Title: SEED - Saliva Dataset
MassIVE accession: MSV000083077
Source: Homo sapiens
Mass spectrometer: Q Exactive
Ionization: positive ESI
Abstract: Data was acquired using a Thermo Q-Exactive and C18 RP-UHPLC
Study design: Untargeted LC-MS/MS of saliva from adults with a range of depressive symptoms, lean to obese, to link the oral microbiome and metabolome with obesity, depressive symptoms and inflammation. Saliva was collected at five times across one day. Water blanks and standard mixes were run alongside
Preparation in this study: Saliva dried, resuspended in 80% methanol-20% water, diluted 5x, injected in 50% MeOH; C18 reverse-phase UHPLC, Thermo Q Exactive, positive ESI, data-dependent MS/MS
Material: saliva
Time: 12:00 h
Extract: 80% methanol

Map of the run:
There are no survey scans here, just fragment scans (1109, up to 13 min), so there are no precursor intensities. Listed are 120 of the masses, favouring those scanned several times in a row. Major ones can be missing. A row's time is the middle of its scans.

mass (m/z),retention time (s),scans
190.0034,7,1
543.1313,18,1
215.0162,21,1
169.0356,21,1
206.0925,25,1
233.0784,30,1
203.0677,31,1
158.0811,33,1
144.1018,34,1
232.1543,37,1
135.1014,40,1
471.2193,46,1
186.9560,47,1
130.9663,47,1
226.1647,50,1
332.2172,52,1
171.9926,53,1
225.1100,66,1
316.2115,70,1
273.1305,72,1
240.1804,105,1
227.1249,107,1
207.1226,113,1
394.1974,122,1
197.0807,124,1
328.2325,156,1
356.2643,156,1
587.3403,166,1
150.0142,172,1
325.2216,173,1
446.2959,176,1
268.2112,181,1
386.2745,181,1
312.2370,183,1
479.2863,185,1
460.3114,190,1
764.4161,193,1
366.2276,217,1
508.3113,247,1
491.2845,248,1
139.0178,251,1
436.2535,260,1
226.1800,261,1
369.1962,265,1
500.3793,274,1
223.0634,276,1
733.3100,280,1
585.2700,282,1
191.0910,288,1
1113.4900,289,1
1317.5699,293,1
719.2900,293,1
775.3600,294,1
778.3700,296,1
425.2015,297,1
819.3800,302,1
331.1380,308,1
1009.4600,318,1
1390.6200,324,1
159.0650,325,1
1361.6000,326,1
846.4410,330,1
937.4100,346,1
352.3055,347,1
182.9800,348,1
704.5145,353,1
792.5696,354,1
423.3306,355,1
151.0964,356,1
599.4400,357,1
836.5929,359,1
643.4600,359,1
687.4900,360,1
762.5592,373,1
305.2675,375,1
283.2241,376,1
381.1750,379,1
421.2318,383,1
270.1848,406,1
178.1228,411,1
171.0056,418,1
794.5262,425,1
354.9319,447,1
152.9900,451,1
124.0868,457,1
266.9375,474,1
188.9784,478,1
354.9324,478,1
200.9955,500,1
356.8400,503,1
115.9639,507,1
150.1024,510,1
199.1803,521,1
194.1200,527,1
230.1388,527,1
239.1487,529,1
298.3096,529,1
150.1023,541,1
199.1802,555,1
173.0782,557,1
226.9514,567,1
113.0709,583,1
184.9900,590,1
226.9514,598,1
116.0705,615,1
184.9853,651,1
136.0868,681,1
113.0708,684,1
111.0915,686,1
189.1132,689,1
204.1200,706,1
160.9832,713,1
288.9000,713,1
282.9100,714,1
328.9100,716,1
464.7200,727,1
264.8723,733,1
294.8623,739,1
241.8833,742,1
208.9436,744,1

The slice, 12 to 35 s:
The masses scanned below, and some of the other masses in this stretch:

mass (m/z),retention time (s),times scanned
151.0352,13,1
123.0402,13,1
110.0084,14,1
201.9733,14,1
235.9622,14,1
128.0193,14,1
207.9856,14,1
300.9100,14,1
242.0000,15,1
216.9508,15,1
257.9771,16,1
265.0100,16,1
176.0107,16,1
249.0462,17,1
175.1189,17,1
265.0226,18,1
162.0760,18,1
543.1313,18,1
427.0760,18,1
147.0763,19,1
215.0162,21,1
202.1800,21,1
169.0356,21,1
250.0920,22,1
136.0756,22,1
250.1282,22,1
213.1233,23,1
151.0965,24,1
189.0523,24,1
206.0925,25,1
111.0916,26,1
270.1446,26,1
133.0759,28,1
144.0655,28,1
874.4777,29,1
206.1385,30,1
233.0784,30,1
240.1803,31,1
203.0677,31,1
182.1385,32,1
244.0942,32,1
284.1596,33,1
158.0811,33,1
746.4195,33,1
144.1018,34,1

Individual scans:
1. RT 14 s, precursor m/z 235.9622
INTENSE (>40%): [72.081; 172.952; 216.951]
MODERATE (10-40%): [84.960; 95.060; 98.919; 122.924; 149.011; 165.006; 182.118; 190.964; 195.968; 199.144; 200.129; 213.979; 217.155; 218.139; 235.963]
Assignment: Likely inorganic or metal-containing ion. A better scan would help confirm this.

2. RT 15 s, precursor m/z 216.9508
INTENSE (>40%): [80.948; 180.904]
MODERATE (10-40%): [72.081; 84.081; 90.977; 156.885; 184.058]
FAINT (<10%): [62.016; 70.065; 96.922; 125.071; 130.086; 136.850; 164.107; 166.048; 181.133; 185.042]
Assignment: Likely inorganic or metal-containing ion. A better scan would help confirm this.

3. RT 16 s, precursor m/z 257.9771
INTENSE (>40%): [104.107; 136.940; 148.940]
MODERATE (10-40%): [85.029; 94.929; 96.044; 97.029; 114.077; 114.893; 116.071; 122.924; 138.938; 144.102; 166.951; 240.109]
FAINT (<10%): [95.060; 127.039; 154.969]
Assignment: Likely inorganic or metal-containing ion. A better scan would help confirm this.

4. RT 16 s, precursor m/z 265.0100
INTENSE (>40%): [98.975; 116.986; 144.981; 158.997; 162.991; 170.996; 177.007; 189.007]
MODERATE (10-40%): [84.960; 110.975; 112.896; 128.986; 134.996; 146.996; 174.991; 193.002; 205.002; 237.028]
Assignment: Reads as calcium adduct ion (CaC6H11NO8+).

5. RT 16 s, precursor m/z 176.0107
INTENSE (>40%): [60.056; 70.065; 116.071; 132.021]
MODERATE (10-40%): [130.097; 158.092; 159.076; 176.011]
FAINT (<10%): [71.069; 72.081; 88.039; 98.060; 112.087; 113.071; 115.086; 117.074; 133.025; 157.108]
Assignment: Precursor loses CO2 to 132.021. Fragments with one fitting formula: 88.039 C3H6NO2+.

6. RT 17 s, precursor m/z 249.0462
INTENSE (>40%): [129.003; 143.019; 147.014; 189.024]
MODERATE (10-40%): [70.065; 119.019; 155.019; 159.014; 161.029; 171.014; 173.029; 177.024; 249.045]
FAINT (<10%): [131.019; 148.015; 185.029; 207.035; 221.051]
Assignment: Precursor loses C2H4O2 to 189.024.

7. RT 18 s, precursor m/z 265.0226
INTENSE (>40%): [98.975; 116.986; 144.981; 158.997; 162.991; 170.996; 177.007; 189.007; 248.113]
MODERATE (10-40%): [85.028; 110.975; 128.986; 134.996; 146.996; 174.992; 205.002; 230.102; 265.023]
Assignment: Reads as calcium adduct ion (CaC7H13O8+).

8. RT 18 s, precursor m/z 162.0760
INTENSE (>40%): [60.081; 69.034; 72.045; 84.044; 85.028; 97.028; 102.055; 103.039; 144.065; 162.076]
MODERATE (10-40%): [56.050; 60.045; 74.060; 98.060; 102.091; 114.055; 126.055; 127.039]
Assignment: The ion is C6H12NO4+.
Peaks: 56.050 C3H6N+; 60.045 C2H6NO+; 60.081 C3H10N+; 69.034 C4H5O+ (loss of C2H7NO3); 72.045 C3H6NO+ (loss of C3H6O3); 74.060 C3H8NO+ (loss of C3H4O3); 84.044 C4H6NO+ (loss of C2H6O3); 85.028 C4H5O2+ (loss of C2H7NO2); 97.028 C5H5O2+; 98.060 C5H8NO+ (loss of CH2O2 + H2O); 102.055 C4H8NO2+ (loss of C2H4O2); 103.039 C4H7O3+ (loss of C2H5NO); 114.055 C5H8NO2+ (loss of CH4O2); 126.055 C6H8NO2+ (loss of 2 H2O); 127.039 C6H7O3+ (loss of H2O + NH3); 144.065 C6H10NO3+ (loss of H2O); 162.076 C6H12NO4+ precursor

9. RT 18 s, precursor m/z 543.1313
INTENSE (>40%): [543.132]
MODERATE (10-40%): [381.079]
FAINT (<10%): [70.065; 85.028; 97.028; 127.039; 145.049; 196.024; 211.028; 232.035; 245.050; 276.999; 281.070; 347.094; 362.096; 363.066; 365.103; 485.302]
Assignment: Precursor loses C6H10O5 to 381.079. Fragments with one fitting formula: 127.039 C6H7O3+, 97.028 C5H5O2+, 85.028 C4H5O2+, 70.065 C4H8N+. Often a marker: 70.065 (proline immonium); isomers are possible.

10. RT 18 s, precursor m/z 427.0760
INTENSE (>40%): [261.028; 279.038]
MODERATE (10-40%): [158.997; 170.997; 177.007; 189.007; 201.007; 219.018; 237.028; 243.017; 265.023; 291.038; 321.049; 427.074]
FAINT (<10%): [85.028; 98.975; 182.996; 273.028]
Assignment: Likely metal adduct ion.

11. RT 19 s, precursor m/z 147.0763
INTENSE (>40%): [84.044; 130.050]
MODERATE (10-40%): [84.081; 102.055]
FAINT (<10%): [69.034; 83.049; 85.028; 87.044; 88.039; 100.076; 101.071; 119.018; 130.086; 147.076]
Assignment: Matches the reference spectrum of Glutamine. Formula C5H10N2O3, ion [M+H]+, structure N=C(O)CCC(N)C(=O)O. Belongs to Organic acids and derivatives > Carboxylic acids and derivatives.
Peaks: 84.044 C4H6NO+ (loss of CH5NO2); 85.028 C4H5O2+ (loss of CH6N2O); 101.071 C4H9N2O+ (loss of CH2O2); 102.055 C4H8NO2+ (loss of CH3NO); 130.050 C5H8NO3+ (loss of NH3); 147.076 C5H11N2O3+ precursor

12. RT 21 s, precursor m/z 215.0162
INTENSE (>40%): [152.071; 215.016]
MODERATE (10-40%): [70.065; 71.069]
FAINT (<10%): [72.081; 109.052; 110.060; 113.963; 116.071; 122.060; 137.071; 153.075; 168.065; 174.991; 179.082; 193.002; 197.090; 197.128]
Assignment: Unassigned.

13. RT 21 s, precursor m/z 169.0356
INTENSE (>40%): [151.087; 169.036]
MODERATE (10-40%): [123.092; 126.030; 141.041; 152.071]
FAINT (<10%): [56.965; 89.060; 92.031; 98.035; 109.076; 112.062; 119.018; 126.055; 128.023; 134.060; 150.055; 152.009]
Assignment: The ion is C5H5N4O3+. A better scan would help confirm this.

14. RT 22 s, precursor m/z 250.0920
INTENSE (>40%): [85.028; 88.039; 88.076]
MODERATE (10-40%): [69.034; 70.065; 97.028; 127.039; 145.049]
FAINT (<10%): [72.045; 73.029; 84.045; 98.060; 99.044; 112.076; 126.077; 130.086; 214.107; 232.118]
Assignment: Ion C9H16NO7+, likely [M+H]+ of C9H15NO7; structure open.
Peaks: 69.034 C4H5O+; 70.065 C4H8N+; 72.045 C3H6NO+; 73.029 C3H5O2+; 85.028 C4H5O2+; 88.039 C3H6NO2+; 88.076 C4H10NO+; 97.028 C5H5O2+; 98.060 C5H8NO+; 99.044 C5H7O2+; 112.076 C6H10NO+; 127.039 C6H7O3+; 130.086 C6H12NO2+; 145.049 C6H9O4+
Chance of each structure: C=CC(=O)NOC1OC(CO)C(O)C(O)C1O as [M+H]+, p=0.07; miserotoxin, O=[N+]([O-])CCCOC1OC(CO)C(O)C(O)C1O as [M+H-H2O]+, p=0.05; not listed, p=0.88

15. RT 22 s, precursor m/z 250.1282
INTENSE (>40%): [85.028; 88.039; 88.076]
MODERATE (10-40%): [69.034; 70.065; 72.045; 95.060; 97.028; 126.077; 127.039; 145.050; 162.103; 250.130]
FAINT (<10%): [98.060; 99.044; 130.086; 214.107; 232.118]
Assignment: Ion C10H20NO6+, likely [M+H]+ of C10H19NO6; structure open.
Peaks: 69.034 C4H5O+; 70.065 C4H8N+; 72.045 C3H6NO+; 85.028 C4H5O2+; 88.039 C3H6NO2+; 88.076 C4H10NO+; 97.028 C5H5O2+; 98.060 C5H8NO+; 99.044 C5H7O2+; 127.039 C6H7O3+; 130.086 C6H12NO2+; 145.050 C6H9O4+; 214.107 C10H16NO4+ (loss of 2 H2O); 232.118 C10H18NO5+ (loss of H2O); 250.130 C10H20NO6+ precursor
Chance of each structure for C10H19NO6 [M+H]+: N-[3,4,5-trihydroxy-6-(hydroxymethyl)oxan-2-yl]butanamide, CCCC(=O)NC1OC(CO)C(O)C(O)C1O, p=0.33; CC(C)C(=O)NC1OC(CO)C(O)C(O)C1O, p=0.17; not listed, p=0.50

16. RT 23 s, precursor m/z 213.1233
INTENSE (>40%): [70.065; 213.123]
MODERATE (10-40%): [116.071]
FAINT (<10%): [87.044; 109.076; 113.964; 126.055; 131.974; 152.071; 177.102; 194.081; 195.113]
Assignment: [M+H]+ of C10H16N2O3; probably Pro-Pro, O=C(O)C1CCCN1C(=O)C1CCCN1 or a near isomer. Likely class: Carboxylic acids and derivatives.
Peaks: 70.065 C4H8N+; 116.071 C5H10NO2+ (loss of C5H7NO); 152.071 C8H10NO2+ (loss of C2H7NO); 195.113 C10H15N2O2+ (loss of H2O); 213.123 C10H17N2O3+ precursor

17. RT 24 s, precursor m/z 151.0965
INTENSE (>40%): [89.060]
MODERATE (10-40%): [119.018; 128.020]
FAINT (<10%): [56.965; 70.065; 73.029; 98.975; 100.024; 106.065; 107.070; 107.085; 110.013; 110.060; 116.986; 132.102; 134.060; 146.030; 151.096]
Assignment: Ion C6H15O4+, likely [M+H]+ of C6H14O4; structure open.
Peaks: 73.029 C3H5O2+; 89.060 C4H9O2+ (loss of C2H6O2); 151.096 C6H15O4+ precursor
Chance of each structure for C6H14O4 [M+H]+: Triethylene glycol, OCCOCCOCCO, p=0.47; not listed, p=0.53

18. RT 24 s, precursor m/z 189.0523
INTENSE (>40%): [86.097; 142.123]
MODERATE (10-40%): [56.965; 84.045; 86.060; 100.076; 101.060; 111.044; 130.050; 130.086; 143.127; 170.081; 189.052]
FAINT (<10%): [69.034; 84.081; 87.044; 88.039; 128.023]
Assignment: Comes out with scan 17, and together they fit one molecule, C6H14O4, as [M+H]+ there and [M+K]+ here. Going by this scan only: Fragments with one fitting formula: 130.050 C5H8NO3+, 111.044 C6H7O2+, 101.060 C5H9O2+, 100.076 C5H10NO+, 88.039 C3H6NO2+, 87.044 C4H7O2+, 86.060 C4H8NO+, 84.081 C5H10N+, 84.045 C4H6NO+, 69.034 C4H5O+. Often a marker: 84.045 (glutamate or glutamine fragment); isomers are possible.

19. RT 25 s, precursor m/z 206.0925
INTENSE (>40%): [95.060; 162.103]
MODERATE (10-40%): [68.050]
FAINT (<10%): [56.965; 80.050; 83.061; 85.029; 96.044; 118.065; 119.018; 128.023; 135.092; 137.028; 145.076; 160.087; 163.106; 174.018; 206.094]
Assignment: Ion C10H12N3O2+, likely [M+H]+ of C10H11N3O2; structure open.
Peaks: 68.050 C4H6N+; 80.050 C5H6N+; 83.061 C4H7N2+; 95.060 C5H7N2+; 118.065 C8H8N+ (loss of C2H4N2O2); 135.092 C8H11N2+ (loss of C2HNO2); 145.076 C9H9N2+ (loss of CH3NO2); 162.103 C9H12N3+ (loss of CO2); 206.094 C10H12N3O2+ precursor
Chance of each structure for C10H11N3O2 [M+H]+: 3-(1H-imidazol-5-yl)-2-pyrrol-1-ylpropanoic acid, O=C(O)C(Cc1cnc[nH]1)n1cccc1, p=0.43; 6H-pyridazino[1,2-a]diazepin-7-ylcarbamic acid, O=C(O)NC1=CC=CN2C=CC=CN2C1, p=0.09; not listed, p=0.48

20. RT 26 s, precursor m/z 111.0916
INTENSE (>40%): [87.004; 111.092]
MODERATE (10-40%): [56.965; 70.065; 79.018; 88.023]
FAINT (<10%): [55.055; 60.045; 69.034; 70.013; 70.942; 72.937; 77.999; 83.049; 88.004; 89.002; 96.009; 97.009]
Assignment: Best ion formula, uncertain: C6H11N2+.

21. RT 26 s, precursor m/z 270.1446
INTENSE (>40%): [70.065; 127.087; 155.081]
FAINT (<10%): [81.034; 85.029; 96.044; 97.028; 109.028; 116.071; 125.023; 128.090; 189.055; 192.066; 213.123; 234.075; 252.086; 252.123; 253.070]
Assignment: [M+H]+ of C12H19N3O4; probably Gly-Pro-Pro, NCC(=O)N1CCCC1C(=O)N1CCCC1C(=O)O or a near isomer. Likely class: Polypeptides.
Peaks: 70.065 C4H8N+; 96.044 C5H6NO+; 116.071 C5H10NO2+; 127.087 C6H11N2O+; 155.081 C7H11N2O2+

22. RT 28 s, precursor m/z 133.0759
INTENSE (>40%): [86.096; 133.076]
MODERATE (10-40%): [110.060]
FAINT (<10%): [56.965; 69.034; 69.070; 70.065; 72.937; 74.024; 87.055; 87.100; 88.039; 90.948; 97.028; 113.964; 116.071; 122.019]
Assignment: Best ion formula, uncertain: C8H9N2+. This spectrum alone may not be enough to confirm it. Much of the strong signal is not assigned to this ion.

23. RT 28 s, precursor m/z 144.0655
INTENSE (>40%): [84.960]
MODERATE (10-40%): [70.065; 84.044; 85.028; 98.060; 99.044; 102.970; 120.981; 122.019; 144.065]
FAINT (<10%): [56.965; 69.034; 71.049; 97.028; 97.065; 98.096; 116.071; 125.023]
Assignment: Ion C6H10NO3+, likely [M+H]+ of C6H9NO3; structure open. Much of the strong signal is not assigned to this ion.

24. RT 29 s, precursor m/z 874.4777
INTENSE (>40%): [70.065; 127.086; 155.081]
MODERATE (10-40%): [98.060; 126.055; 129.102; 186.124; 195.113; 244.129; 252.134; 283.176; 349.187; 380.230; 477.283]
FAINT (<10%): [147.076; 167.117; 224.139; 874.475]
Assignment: Ion C40H64N11O11+, likely [M+H]+ of C40H63N11O11; structure open. Likely class: Polypeptides.
Peaks: 70.065 C4H8N+; 98.060 C5H8NO+; 126.055 C6H8NO2+; 127.086 C6H11N2O+; 129.102 C6H13N2O+; 147.076 C5H11N2O3+; 155.081 C7H11N2O2+; 167.117 C9H15N2O+; 186.124 C8H16N3O2+; 195.113 C10H15N2O2+; 224.139 C11H18N3O2+; 244.129 C10H18N3O4+; 252.134 C12H18N3O3+; 874.475 C40H64N11O11+ precursor
Chance of each structure for C40H63N11O11 [M+H]+: NCCCCC(NC(=O)CNC(=O)C1CCCN1C(=O)C1CCCN1C(=O)C1CCCN1C(=O)C1CCCN1C(=O)CN)C(=O)N1CCCC1C(=O)NC(CCC(N)=O)C(=O)O (in silico), p=0.14; not listed, p=0.86

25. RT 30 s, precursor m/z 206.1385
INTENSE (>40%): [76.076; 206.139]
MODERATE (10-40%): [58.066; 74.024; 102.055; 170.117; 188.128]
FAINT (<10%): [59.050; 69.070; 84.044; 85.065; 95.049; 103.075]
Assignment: [M+H]+, C9H19NO4, CC(C)(CO)C(O)C(=O)NCCCO, Dexpanthenol [level 2]. Belongs to Lipids and lipid-like molecules > Fatty Acyls.
Peaks: 58.066 C3H8N+; 59.050 C3H7O+; 69.070 C5H9+; 74.024 C2H4NO2+; 76.076 C3H10NO+; 84.044 C4H6NO+; 85.065 C5H9O+; 95.049 C6H7O+; 102.055 C4H8NO2+ (piece *C(=O)NCCCO); 103.075 C5H11O2+ (piece *C(O)C(C)(C)CO); 170.117 C9H16NO2+ (loss of 2 H2O); 188.128 C9H18NO3+ (loss of H2O); 206.139 C9H20NO4+ precursor

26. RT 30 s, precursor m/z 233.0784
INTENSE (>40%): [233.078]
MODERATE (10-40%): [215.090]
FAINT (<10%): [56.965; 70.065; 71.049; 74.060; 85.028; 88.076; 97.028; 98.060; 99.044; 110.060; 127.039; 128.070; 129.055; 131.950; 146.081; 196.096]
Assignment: Fragments with one fitting formula: 146.081 C6H12NO3+, 129.055 C6H9O3+, 128.070 C6H10NO2+, 127.039 C6H7O3+, 99.044 C5H7O2+, 98.060 C5H8NO+, 97.028 C5H5O2+, 88.076 C4H10NO+, 85.028 C4H5O2+, 74.060 C3H8NO+, 71.049 C4H7O+, 70.065 C4H8N+. Often a marker: 70.065 (proline immonium); isomers are possible.

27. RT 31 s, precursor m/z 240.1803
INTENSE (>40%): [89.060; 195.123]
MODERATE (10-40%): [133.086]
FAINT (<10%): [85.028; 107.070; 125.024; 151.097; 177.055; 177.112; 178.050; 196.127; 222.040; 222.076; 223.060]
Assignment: Likely 3,6,9,12-Tetraoxatetradecan-1-ol, CCOCCOCCOCCOCCO (C10H22O5, [M+NH4]+). Likely class: Organooxygen compounds.
Peaks: 89.060 C4H9O2+; 107.070 C4H11O3+ (piece *OCCOCCO); 151.097 C6H15O4+ (piece *OCCOCCOCCO); 177.112 C8H17O4+; 195.123 C8H19O5+ (loss of C2H7N)
Chance of each structure for C10H22O5 [M+NH4]+: 3,6,9,12-Tetraoxatetradecan-1-ol, CCOCCOCCOCCOCCO, p=0.72; not listed, p=0.28

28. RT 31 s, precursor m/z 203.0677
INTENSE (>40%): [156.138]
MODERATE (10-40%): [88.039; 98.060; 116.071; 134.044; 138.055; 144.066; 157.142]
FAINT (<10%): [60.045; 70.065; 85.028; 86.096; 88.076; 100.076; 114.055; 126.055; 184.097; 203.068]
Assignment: Best ion formula, uncertain: C7H16KO4+. Another ion of the same compound would help confirm this. Much of the strong signal is not assigned to this ion.

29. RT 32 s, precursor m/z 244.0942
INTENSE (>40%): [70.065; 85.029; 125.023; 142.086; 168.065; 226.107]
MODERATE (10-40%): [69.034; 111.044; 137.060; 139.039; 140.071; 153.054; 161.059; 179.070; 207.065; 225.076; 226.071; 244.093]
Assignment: Comes out with scan 25, and the two masses fit one molecule, C9H19NO4, as [M+H]+ there and [M+K]+ here. Likely Dexpanthenol, CC(C)(CO)C(O)C(=O)NCCCO (C9H19NO4, [M+K]+). Another ion of the same compound would help confirm this.
Peaks: 69.034 C4H5O+; 70.065 C4H8N+; 85.029 C4H5O2+; 111.044 C6H7O2+; 137.060 C8H9O2+; 140.071 C7H10NO2+; 142.086 C7H12NO2+; 244.093 C9H19KNO4+ precursor

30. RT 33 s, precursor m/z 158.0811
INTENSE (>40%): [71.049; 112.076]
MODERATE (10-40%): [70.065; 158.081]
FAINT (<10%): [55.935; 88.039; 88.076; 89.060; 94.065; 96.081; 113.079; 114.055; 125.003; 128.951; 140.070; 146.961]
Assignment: Ion C7H12NO3+, likely [M+H]+ of C7H11NO3; structure open.
Peaks: 70.065 C4H8N+ (loss of C3H4O3); 71.049 C4H7O+ (loss of C3H5NO2); 88.039 C3H6NO2+ (loss of C4H6O); 88.076 C4H10NO+ (loss of C3H2O2); 112.076 C6H10NO+ (loss of CH2O2); 140.070 C7H10NO2+ (loss of H2O); 158.081 C7H12NO3+ precursor

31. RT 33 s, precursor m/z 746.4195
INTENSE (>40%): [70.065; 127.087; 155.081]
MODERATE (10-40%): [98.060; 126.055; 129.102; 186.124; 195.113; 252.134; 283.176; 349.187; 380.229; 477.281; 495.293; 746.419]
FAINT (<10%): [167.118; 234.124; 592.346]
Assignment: Ion C35H56N9O9+, likely [M+H]+ of C35H55N9O9; structure open. Likely class: Polypeptides.
Peaks: 70.065 C4H8N+; 98.060 C5H8NO+; 126.055 C6H8NO2+; 127.087 C6H11N2O+; 129.102 C6H13N2O+; 155.081 C7H11N2O2+; 167.118 C9H15N2O+; 186.124 C8H16N3O2+; 195.113 C10H15N2O2+; 234.124 C12H16N3O2+; 252.134 C12H18N3O3+; 495.293 C23H39N6O6+; 746.419 C35H56N9O9+ precursor
Chance of each structure for C35H55N9O9 [M+H]+: NCCCCC(NC(=O)CNC(=O)C1CCCN1C(=O)C1CCCN1C(=O)C1CCCN1C(=O)C1CCCN1C(=O)CN)C(=O)N1CCCC1C(=O)O (in silico), p=0.15; not listed, p=0.85

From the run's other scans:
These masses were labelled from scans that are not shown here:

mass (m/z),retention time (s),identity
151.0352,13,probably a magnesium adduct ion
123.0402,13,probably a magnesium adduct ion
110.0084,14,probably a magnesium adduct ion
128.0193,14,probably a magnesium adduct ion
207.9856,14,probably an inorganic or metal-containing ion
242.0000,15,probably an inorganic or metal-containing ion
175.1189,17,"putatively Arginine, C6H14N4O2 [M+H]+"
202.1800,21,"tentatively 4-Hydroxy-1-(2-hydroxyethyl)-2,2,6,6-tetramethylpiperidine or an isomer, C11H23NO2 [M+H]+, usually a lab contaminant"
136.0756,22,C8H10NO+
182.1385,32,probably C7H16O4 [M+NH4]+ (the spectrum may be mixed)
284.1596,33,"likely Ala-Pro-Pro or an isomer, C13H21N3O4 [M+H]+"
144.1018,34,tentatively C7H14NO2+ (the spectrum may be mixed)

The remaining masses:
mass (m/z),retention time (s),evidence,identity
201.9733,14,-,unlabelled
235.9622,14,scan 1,probably an inorganic or metal-containing ion
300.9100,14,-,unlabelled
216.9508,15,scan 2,probably an inorganic or metal-containing ion
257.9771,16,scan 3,probably an inorganic or metal-containing ion
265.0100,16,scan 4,probably a calcium adduct ion
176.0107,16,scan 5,unlabelled
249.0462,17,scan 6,unlabelled
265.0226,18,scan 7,probably a calcium adduct ion
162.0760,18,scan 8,C6H12NO4+
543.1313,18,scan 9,unlabelled
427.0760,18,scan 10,probably a metal adduct ion
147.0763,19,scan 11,"putatively Glutamine, C5H10N2O3 [M+H]+"
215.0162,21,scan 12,unlabelled
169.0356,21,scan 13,probably C5H5N4O3+
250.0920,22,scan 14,probably C9H15NO7 [M+H]+
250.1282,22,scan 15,probably C10H19NO6 [M+H]+
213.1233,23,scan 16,"likely Pro-Pro or an isomer, C10H16N2O3 [M+H]+"
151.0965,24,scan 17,probably C6H14O4 [M+H]+
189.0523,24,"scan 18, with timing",probably [M+K]+ of the molecule that gives 151.0965 (C6H14O4)
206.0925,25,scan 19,probably C10H11N3O2 [M+H]+
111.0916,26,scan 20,tentatively C6H11N2+
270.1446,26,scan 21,"likely Gly-Pro-Pro or an isomer, C12H19N3O4 [M+H]+"
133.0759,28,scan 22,tentatively C8H9N2+ (the spectrum may be mixed)
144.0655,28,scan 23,probably C6H9NO3 [M+H]+ (the spectrum may be mixed)
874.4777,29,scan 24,probably C40H63N11O11 [M+H]+
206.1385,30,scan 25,"putatively Dexpanthenol, C9H19NO4 [M+H]+"
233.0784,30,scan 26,unlabelled
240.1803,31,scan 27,"likely 3,6,9,12-Tetraoxatetradecan-1-ol, C10H22O5 [M+NH4]+, usually a lab contaminant"
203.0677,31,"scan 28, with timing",probably [M+K]+ of the molecule that gives 182.1385 (C7H16O4)
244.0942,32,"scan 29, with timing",probably [M+K]+ of the molecule that gives 206.1385 (putatively Dexpanthenol)
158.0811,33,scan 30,probably C7H11NO3 [M+H]+
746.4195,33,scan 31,probably C35H55N9O9 [M+H]+

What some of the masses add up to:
- At 24 s, 2 masses probably come from one molecule, C6H14O4: 151.0965 [M+H]+ and 189.0523 [M+K]+.
- At 30 s, 2 masses probably come from one molecule, putatively Dexpanthenol (C9H19NO4): 206.1385 [M+H]+ and 244.0942 [M+K]+.
- At 32 s, 2 masses probably come from one molecule, C7H16O4: 182.1385 [M+NH4]+ and 203.0677 [M+K]+.